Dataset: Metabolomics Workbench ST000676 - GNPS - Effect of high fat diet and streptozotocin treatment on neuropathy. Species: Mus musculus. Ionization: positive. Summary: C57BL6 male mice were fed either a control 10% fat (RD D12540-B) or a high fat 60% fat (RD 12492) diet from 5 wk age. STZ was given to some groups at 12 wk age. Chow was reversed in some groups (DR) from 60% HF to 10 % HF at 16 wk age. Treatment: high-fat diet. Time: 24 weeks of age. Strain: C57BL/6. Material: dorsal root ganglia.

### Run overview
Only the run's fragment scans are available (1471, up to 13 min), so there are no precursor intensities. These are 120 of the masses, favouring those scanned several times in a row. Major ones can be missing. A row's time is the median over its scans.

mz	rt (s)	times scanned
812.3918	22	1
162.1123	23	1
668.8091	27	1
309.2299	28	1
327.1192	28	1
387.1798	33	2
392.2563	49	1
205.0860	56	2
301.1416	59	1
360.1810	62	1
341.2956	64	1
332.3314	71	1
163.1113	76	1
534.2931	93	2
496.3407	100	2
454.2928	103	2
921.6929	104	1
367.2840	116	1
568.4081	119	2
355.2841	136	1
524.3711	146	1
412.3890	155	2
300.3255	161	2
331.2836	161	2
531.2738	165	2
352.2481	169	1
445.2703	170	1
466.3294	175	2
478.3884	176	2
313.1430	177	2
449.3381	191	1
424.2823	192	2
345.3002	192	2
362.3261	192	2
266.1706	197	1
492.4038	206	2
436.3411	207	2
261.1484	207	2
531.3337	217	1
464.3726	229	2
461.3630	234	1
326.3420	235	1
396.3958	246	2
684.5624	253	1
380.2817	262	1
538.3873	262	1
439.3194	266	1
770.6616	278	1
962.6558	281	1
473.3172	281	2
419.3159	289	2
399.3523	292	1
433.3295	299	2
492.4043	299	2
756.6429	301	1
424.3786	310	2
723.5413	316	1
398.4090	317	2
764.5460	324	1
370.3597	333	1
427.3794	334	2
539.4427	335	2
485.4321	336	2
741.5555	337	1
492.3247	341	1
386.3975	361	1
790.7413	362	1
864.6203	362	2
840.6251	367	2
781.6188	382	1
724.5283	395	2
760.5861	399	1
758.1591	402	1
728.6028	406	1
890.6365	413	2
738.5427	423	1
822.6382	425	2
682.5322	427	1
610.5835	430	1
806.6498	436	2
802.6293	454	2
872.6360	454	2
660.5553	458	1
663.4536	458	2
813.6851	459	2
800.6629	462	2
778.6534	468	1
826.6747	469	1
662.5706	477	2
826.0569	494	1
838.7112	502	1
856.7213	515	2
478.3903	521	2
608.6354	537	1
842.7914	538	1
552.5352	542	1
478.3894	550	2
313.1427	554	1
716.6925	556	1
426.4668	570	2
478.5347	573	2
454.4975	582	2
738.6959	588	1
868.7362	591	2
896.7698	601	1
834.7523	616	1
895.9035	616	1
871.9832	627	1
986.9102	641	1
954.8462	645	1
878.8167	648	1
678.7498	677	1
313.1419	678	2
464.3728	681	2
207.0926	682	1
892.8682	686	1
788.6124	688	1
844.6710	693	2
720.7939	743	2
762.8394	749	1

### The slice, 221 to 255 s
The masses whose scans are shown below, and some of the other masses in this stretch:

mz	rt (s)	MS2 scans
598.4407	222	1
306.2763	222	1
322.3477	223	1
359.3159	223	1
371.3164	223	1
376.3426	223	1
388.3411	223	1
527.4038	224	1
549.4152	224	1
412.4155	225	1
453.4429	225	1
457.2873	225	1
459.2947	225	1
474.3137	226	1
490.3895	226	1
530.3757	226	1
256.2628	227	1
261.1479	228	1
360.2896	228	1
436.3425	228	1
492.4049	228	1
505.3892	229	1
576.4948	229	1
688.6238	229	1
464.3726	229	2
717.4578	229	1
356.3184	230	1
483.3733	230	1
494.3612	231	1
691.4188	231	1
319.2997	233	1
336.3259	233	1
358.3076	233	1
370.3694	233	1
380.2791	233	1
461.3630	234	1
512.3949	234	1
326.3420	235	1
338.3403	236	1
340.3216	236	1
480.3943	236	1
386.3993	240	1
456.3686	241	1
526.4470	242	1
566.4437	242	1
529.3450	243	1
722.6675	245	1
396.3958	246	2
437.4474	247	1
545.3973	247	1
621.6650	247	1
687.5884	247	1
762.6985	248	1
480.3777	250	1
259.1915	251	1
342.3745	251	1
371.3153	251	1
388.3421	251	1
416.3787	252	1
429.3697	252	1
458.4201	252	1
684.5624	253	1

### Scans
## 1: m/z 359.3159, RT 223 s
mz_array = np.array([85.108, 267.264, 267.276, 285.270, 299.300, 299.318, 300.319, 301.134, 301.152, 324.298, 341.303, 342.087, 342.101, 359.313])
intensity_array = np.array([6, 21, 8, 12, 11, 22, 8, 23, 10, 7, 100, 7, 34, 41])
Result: A weak lead: MG 18:0, C21H42O4, [M+H]+.

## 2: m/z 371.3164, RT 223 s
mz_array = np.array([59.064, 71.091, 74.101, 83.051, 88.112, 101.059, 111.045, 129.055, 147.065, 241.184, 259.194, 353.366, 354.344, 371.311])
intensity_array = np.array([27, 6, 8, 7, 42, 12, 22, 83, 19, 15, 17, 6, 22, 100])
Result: By mass alone: 88.112 C5H14N+. Formula: undetermined. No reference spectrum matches.

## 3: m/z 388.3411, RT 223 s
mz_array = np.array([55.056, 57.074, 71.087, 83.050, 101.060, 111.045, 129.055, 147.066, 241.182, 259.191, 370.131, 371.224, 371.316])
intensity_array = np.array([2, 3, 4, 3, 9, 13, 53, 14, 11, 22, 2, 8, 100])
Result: Likely Di(2-ethylhexyl) adipate, CCCCC(CC)COC(=O)CCCCC(=O)OCC(CC)CCCC (C22H42O4, [M+NH4]+).
Ranked candidates for C22H42O4 [M+NH4]+:
0.85 Di(2-ethylhexyl) adipate, CCCCC(CC)COC(=O)CCCCC(=O)OCC(CC)CCCC
0.07 Dioctyl adipate, CCCCCCCCOC(=O)CCCCC(=O)OCCCCCCCC
0.08 not listed
Assigned peaks:
101.060 = C5H9O2+
111.045 = C6H7O2+
129.055 = C6H9O3+
147.066 = C6H11O4+
259.191 = C14H27O4+ (*OC(=O)CCCCC(=O)OCC(CC)CCCC)
371.316 = C22H43O4+

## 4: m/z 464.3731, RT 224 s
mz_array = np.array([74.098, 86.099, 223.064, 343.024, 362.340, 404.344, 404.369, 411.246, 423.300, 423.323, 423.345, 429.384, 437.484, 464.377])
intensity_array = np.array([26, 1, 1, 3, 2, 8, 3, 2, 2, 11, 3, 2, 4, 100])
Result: Best ion formula, uncertain: C28H50NO4+. This scan alone may not settle the call.
Assigned peaks:
74.098 = C4H12N+
362.340 = C24H44NO+
423.345 = C26H47O4+
464.377 = precursor

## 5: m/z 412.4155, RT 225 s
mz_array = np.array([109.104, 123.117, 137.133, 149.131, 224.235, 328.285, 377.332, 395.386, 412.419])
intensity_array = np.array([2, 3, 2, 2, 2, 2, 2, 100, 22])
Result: Best ion formula, uncertain: C26H54NO2+. This ion alone may not settle the call.
Assigned peaks:
395.386 = C26H51O2+
412.419 = precursor

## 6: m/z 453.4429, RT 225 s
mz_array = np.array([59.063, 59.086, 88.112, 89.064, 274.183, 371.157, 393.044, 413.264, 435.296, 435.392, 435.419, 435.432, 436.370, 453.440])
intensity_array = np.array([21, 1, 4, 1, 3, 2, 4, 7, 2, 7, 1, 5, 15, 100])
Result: Neutral losses: H2O to 435.432. By mass alone: 88.112 C5H14N+, 59.086 C4H11+. Formula: undetermined. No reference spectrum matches.

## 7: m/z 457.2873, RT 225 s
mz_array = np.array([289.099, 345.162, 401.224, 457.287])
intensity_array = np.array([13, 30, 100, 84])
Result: C28H42O3P+; most likely C28H41O3P as [M+H]+. No structure assigned.
Ranked candidates for C28H41O3P [M+H]+:
0.27 CC(C)(C)c1cc(C(C)(C)C)c2op(O)oc3c(C(C)(C)C)cc(C(C)(C)C)cc3c2c1
0.73 not listed
Assigned peaks:
289.099 = C16H18O3P+
345.162 = C20H26O3P+
401.224 = C24H34O3P+
457.287 = precursor

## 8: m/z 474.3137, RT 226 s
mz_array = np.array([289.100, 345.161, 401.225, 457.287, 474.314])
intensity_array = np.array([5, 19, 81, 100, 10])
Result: Elutes with scan 7, and together they fit one molecule, C28H41O3P, as [M+H]+ there and [M+NH4]+ here. That would make the ion C28H45NO3P+.
Assigned peaks:
289.100 = C16H18O3P+
345.161 = C20H26O3P+
401.225 = C24H34O3P+
457.287 = C28H42O3P+
474.314 = precursor

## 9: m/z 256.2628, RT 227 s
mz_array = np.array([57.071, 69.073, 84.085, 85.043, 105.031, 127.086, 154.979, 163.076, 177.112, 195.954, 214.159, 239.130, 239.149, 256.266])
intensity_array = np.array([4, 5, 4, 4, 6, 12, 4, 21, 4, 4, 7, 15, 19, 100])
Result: By mass alone: 57.071 C4H9+. Formula: undetermined. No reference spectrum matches.

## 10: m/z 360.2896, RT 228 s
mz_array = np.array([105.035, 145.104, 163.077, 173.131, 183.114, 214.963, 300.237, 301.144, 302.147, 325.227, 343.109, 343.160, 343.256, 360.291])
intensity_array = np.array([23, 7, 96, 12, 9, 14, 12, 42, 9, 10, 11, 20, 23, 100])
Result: Best ion formula, uncertain: C23H38NO2+.

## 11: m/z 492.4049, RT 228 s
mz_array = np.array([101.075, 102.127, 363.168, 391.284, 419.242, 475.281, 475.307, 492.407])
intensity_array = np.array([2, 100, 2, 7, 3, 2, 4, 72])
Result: Best ion formula, uncertain: C30H54NO4+. This scan alone may not settle the call.
Assigned peaks:
391.284 = C24H39O4+
492.407 = precursor

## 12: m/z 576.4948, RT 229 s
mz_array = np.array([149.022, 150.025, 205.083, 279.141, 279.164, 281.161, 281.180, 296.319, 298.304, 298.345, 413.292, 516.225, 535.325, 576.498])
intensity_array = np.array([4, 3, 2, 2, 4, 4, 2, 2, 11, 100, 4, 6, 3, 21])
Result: Best ion formula, uncertain: C36H66NO4+. This scan alone may not settle the call.
Assigned peaks:
298.345 = C20H44N+
576.498 = precursor

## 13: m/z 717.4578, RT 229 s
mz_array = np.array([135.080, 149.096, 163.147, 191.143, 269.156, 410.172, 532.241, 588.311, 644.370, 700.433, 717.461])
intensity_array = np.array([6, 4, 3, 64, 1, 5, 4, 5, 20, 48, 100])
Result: [M+NH4]+ of C42H57N3O6; best candidate, uncertain: Antioxidant TH-1790, Cc1cc(C(C)(C)C)c(O)c(C)c1Cn1c(=O)n(Cc2c(C)cc(C(C)(C)C)c(O)c2C)c(=O)n(Cc2c(C)cc(C(C)(C)C)c(O)c2C)c1=O. Class: Benzene and substituted derivatives.
Ranked candidates for C42H57N3O6 [M+NH4]+:
0.65 Antioxidant TH-1790, Cc1cc(C(C)(C)C)c(O)c(C)c1Cn1c(=O)n(Cc2c(C)cc(C(C)(C)C)c(O)c2C)c(=O)n(Cc2c(C)cc(C(C)(C)C)c(O)c2C)c1=O
0.35 not listed
Assigned peaks:
135.080 = C9H11O+
149.096 = C10H13O+
191.143 = C13H19O+
410.172 = C22H24N3O5+
532.241 = C30H34N3O6+
588.311 = C34H42N3O6+
644.370 = C38H50N3O6+
700.433 = C42H58N3O6+
717.461 = precursor

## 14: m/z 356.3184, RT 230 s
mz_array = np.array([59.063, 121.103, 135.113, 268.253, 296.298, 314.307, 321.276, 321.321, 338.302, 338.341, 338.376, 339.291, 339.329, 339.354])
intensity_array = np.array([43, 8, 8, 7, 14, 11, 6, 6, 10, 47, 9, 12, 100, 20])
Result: Neutral losses: NH3 to 339.291, C2H2O to 314.307, C2H4O2 to 296.298. Formula: undetermined. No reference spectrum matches.

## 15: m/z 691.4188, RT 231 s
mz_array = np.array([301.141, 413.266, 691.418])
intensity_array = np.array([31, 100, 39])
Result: Composition C40H60NaO8+; not identified further. This scan alone may not settle the call.

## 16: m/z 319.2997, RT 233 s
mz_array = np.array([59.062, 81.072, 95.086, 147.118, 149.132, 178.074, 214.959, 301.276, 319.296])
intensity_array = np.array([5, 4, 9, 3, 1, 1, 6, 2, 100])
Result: By mass alone: 149.132 C11H17+, 95.086 C7H11+. Formula: undetermined. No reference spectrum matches.

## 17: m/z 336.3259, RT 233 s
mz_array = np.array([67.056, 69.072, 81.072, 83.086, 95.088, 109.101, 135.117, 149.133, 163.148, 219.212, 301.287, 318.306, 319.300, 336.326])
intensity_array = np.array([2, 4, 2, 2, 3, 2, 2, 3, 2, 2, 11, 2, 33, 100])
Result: Best ion formula, uncertain: C22H42NO+.
Assigned peaks:
83.086 = C6H11+
109.101 = C8H13+
135.117 = C10H15+
149.133 = C11H17+
163.148 = C12H19+
219.212 = C16H27+
301.287 = C22H37+
319.300 = C22H39O+
336.326 = precursor

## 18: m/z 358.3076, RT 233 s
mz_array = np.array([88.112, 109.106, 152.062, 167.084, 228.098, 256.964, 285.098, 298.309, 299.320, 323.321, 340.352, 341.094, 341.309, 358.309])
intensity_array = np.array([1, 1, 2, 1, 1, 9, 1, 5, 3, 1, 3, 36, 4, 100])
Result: Best ion formula, uncertain: C22H41NNaO+. This ion alone may not settle the call.

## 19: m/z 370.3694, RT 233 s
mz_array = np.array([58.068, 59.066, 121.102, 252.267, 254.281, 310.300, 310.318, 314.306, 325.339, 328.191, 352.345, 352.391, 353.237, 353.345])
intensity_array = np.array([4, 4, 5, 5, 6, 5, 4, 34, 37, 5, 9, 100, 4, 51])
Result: Best ion formula, uncertain: C23H48NO2+.

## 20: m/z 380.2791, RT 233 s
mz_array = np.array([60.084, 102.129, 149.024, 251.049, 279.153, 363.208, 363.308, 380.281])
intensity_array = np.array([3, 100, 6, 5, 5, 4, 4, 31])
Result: Formula candidates: C22H38NO4+ 0.53. Under C22H38NO4+: assigned ions: 149.024 C8H5O3+, 102.129 C6H16N+. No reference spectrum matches.

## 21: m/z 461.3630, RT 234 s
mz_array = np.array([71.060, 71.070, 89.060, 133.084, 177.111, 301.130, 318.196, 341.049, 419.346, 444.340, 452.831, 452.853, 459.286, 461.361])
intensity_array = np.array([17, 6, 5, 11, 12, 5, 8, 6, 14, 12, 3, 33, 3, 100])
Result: By mass alone: 89.060 C4H9O2+, 71.060 C3H7N2+. Formula: undetermined. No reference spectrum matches.

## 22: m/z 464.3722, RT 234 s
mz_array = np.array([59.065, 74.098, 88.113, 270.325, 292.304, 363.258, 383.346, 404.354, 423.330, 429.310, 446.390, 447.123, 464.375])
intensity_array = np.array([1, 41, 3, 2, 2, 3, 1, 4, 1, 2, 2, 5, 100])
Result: Best ion formula, uncertain: C28H50NO4+. This scan alone may not settle the call.

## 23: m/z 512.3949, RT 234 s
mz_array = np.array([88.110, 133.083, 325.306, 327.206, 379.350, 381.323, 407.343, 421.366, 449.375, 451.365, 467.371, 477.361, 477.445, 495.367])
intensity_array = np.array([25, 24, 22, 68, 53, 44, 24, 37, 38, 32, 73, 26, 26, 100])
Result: Composition C29H54NO6+; not identified further. This scan alone may not settle the call.
Assigned peaks:
327.206 = C17H29NO5+•
421.366 = C27H49O3+
451.365 = C27H49NO4+•
467.371 = C28H51O5+
495.367 = C29H51O6+

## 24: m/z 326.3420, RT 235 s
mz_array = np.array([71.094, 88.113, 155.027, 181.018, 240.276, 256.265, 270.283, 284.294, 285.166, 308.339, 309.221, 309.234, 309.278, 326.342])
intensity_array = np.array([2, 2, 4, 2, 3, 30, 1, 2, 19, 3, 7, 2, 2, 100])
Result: Best ion formula, uncertain: C21H44NO+. This scan alone may not settle the call.

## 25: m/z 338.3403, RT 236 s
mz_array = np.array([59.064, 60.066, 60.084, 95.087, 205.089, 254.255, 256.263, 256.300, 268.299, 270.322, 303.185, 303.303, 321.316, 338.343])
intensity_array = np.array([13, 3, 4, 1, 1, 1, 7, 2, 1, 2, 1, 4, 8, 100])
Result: Composition C22H44NO+; not identified further.

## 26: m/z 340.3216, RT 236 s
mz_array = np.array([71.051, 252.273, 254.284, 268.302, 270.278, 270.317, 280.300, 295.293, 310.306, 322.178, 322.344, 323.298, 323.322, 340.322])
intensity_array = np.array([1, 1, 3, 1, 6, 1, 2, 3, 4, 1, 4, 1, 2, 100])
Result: Best ion formula, uncertain: C21H42NO2+. This scan alone may not settle the call.

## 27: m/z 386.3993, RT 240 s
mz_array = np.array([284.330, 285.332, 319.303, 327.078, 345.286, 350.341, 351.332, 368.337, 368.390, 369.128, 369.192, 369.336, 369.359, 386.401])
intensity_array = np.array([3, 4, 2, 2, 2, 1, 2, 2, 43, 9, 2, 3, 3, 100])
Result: C24H52NO2+; most likely C24H51NO2 as [M+H]+. No structure assigned.
Assigned peaks:
284.330 = C19H42N+
368.390 = C24H50NO+
386.401 = precursor

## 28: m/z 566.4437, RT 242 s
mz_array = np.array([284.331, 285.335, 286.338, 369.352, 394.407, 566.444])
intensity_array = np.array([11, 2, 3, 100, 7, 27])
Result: [M+NH4]+ of C33H56O6; a weak lead is cholesteryl galactoside, CC(C)CCCC(C)C1CCC2C3CC=C4CC(OC5OC(CO)C(O)C(O)C5O)CCC4(C)C3CCC12C or something close to it. This scan alone may not settle the call.
Assigned peaks:
284.331 = C19H42N+
369.352 = C27H45+
394.407 = C26H52NO+
566.444 = precursor

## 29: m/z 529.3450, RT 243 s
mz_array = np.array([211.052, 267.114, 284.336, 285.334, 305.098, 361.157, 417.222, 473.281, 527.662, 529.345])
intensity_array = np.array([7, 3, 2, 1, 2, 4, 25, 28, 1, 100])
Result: Best ion formula, uncertain: C32H50O4P+.
Assigned peaks:
211.052 = C10H12O3P+
267.114 = C14H20O3P+
361.157 = C20H26O4P+
417.222 = C24H34O4P+
473.281 = C28H42O4P+
529.345 = precursor

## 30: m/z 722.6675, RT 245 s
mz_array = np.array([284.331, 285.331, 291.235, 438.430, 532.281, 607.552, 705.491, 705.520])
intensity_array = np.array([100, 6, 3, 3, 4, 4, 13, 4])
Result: Formula candidates: C45H88NO5+ 0.18. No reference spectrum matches.

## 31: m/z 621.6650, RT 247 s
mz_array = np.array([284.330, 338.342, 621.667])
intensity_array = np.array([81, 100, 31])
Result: Formula candidates: C41H85N2O+ 0.68. Top candidate: [M+H]+ of C41H84N2O. Under C41H85N2O+: assigned product ions: 338.342 C22H44NO+, 284.330 C19H42N+. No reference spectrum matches.

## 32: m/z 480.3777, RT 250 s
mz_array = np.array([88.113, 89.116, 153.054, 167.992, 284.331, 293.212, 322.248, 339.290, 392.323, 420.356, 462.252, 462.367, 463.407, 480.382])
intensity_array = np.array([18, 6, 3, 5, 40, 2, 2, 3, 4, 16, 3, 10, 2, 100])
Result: Neutral losses: H2O to 462.367, C2H4O2 to 420.356. By mass alone: 88.113 C5H14N+. Formula candidates: C27H50N3O4+ 0.47. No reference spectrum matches.

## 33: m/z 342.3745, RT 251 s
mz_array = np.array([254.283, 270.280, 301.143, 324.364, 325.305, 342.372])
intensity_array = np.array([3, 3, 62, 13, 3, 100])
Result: Best ion formula, uncertain: C22H48NO+.

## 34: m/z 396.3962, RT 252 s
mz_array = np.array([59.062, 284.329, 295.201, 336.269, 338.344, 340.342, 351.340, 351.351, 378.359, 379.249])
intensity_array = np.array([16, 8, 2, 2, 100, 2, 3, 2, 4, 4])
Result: Formula candidates: C24H50N3O+ 0.12. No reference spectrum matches.

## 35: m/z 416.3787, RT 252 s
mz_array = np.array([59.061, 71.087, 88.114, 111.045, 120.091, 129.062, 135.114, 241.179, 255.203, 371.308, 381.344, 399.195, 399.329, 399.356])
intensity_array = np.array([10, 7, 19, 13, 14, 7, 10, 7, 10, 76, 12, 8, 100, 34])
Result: By mass alone: 111.045 C6H7O2+, 59.061 C2H7N2+. Formula: undetermined. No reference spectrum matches.

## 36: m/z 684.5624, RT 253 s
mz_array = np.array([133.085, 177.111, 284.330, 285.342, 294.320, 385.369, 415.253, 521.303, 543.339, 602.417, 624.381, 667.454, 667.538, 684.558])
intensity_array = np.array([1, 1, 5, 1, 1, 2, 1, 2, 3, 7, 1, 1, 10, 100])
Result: Best ion formula, uncertain: C36H78NO10+.
Assigned peaks:
284.330 = C19H42N+
415.253 = C18H39O10+
667.538 = C36H75O10+
684.558 = precursor

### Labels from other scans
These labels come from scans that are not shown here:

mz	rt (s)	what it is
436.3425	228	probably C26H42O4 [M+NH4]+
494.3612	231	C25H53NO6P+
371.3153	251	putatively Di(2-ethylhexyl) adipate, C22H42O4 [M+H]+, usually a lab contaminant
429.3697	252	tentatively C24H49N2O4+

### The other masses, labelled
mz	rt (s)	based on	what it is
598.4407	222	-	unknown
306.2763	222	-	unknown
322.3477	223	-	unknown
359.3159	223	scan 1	tentatively MG 18:0, C21H42O4 [M+H]+
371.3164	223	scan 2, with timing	probably [M+H]+ of the molecule that gives 388.3411 (likely Di(2-ethylhexyl) adipate), usually a lab contaminant
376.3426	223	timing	probably [M+NH4]+ of the molecule that gives 359.3159 (tentatively MG 18:0)
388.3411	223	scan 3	likely Di(2-ethylhexyl) adipate, C22H42O4 [M+NH4]+, usually a lab contaminant
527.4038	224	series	likely a PEG-type polymer or detergent, in a series with steps of C2H4O
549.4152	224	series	likely a PEG-type polymer or detergent, in a series with steps of C2H4O
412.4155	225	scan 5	tentatively C26H54NO2+
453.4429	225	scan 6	unknown
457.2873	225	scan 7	probably C28H41O3P [M+H]+
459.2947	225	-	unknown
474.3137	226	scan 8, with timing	probably [M+NH4]+ of the molecule that gives 457.2873 (C28H41O3P)
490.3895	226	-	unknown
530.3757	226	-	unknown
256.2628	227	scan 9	unknown
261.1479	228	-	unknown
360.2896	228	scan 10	tentatively C23H38NO2+
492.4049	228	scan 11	tentatively C30H54NO4+
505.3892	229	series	likely a PEG-type polymer or detergent, in a series with steps of C2H4O
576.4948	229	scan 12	tentatively C36H66NO4+
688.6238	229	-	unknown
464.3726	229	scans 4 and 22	tentatively C28H50NO4+
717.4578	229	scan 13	tentatively Antioxidant TH-1790, C42H57N3O6 [M+NH4]+, usually a lab contaminant
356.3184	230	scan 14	unknown
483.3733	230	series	likely a PEG-type polymer or detergent, in a series with steps of C2H4O
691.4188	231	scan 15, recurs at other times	probably C40H60NaO8+ (perhaps background, or a peak's tail)
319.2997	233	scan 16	unknown
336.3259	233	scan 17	tentatively C22H42NO+
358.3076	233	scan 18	tentatively C22H41NNaO+
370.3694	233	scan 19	tentatively C23H48NO2+
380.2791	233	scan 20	unknown
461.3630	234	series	likely a PEG-type polymer or detergent, in a series with steps of C2H4O
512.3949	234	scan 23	probably C29H54NO6+
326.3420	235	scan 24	tentatively C21H44NO+
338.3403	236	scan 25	probably C22H44NO+
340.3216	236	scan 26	tentatively C21H42NO2+
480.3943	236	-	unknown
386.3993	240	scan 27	probably C24H51NO2 [M+H]+
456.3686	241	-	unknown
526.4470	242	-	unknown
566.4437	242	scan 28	tentatively cholesteryl galactoside or an isomer, C33H56O6 [M+NH4]+
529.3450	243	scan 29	tentatively C32H50O4P+
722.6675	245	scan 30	unknown
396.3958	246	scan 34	unknown
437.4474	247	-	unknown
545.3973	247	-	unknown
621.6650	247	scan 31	unknown
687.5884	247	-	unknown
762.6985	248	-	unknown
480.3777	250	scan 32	unknown
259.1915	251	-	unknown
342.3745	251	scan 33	tentatively C22H48NO+
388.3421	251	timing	probably [M+NH4]+ of the molecule that gives 371.3153 (putatively Di(2-ethylhexyl) adipate), usually a lab contaminant
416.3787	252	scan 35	unknown
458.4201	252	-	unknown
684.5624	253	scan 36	tentatively C36H78NO10+

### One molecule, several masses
- At 223 s, 2 masses probably come from one molecule, tentatively MG 18:0 (C21H42O4): 359.3159 [M+H]+ and 376.3426 [M+NH4]+.
- At 223 s, 2 masses probably come from one molecule, likely Di(2-ethylhexyl) adipate (C22H42O4), usually a lab contaminant: 388.3411 [M+NH4]+ and 371.3164 [M+H]+.
- At 225 s, 2 masses probably come from one molecule, C28H41O3P: 457.2873 [M+H]+ and 474.3137 [M+NH4]+.
- At 251 s, 2 masses probably come from one molecule, putatively Di(2-ethylhexyl) adipate (C22H42O4), usually a lab contaminant: 371.3153 [M+H]+ and 388.3421 [M+NH4]+.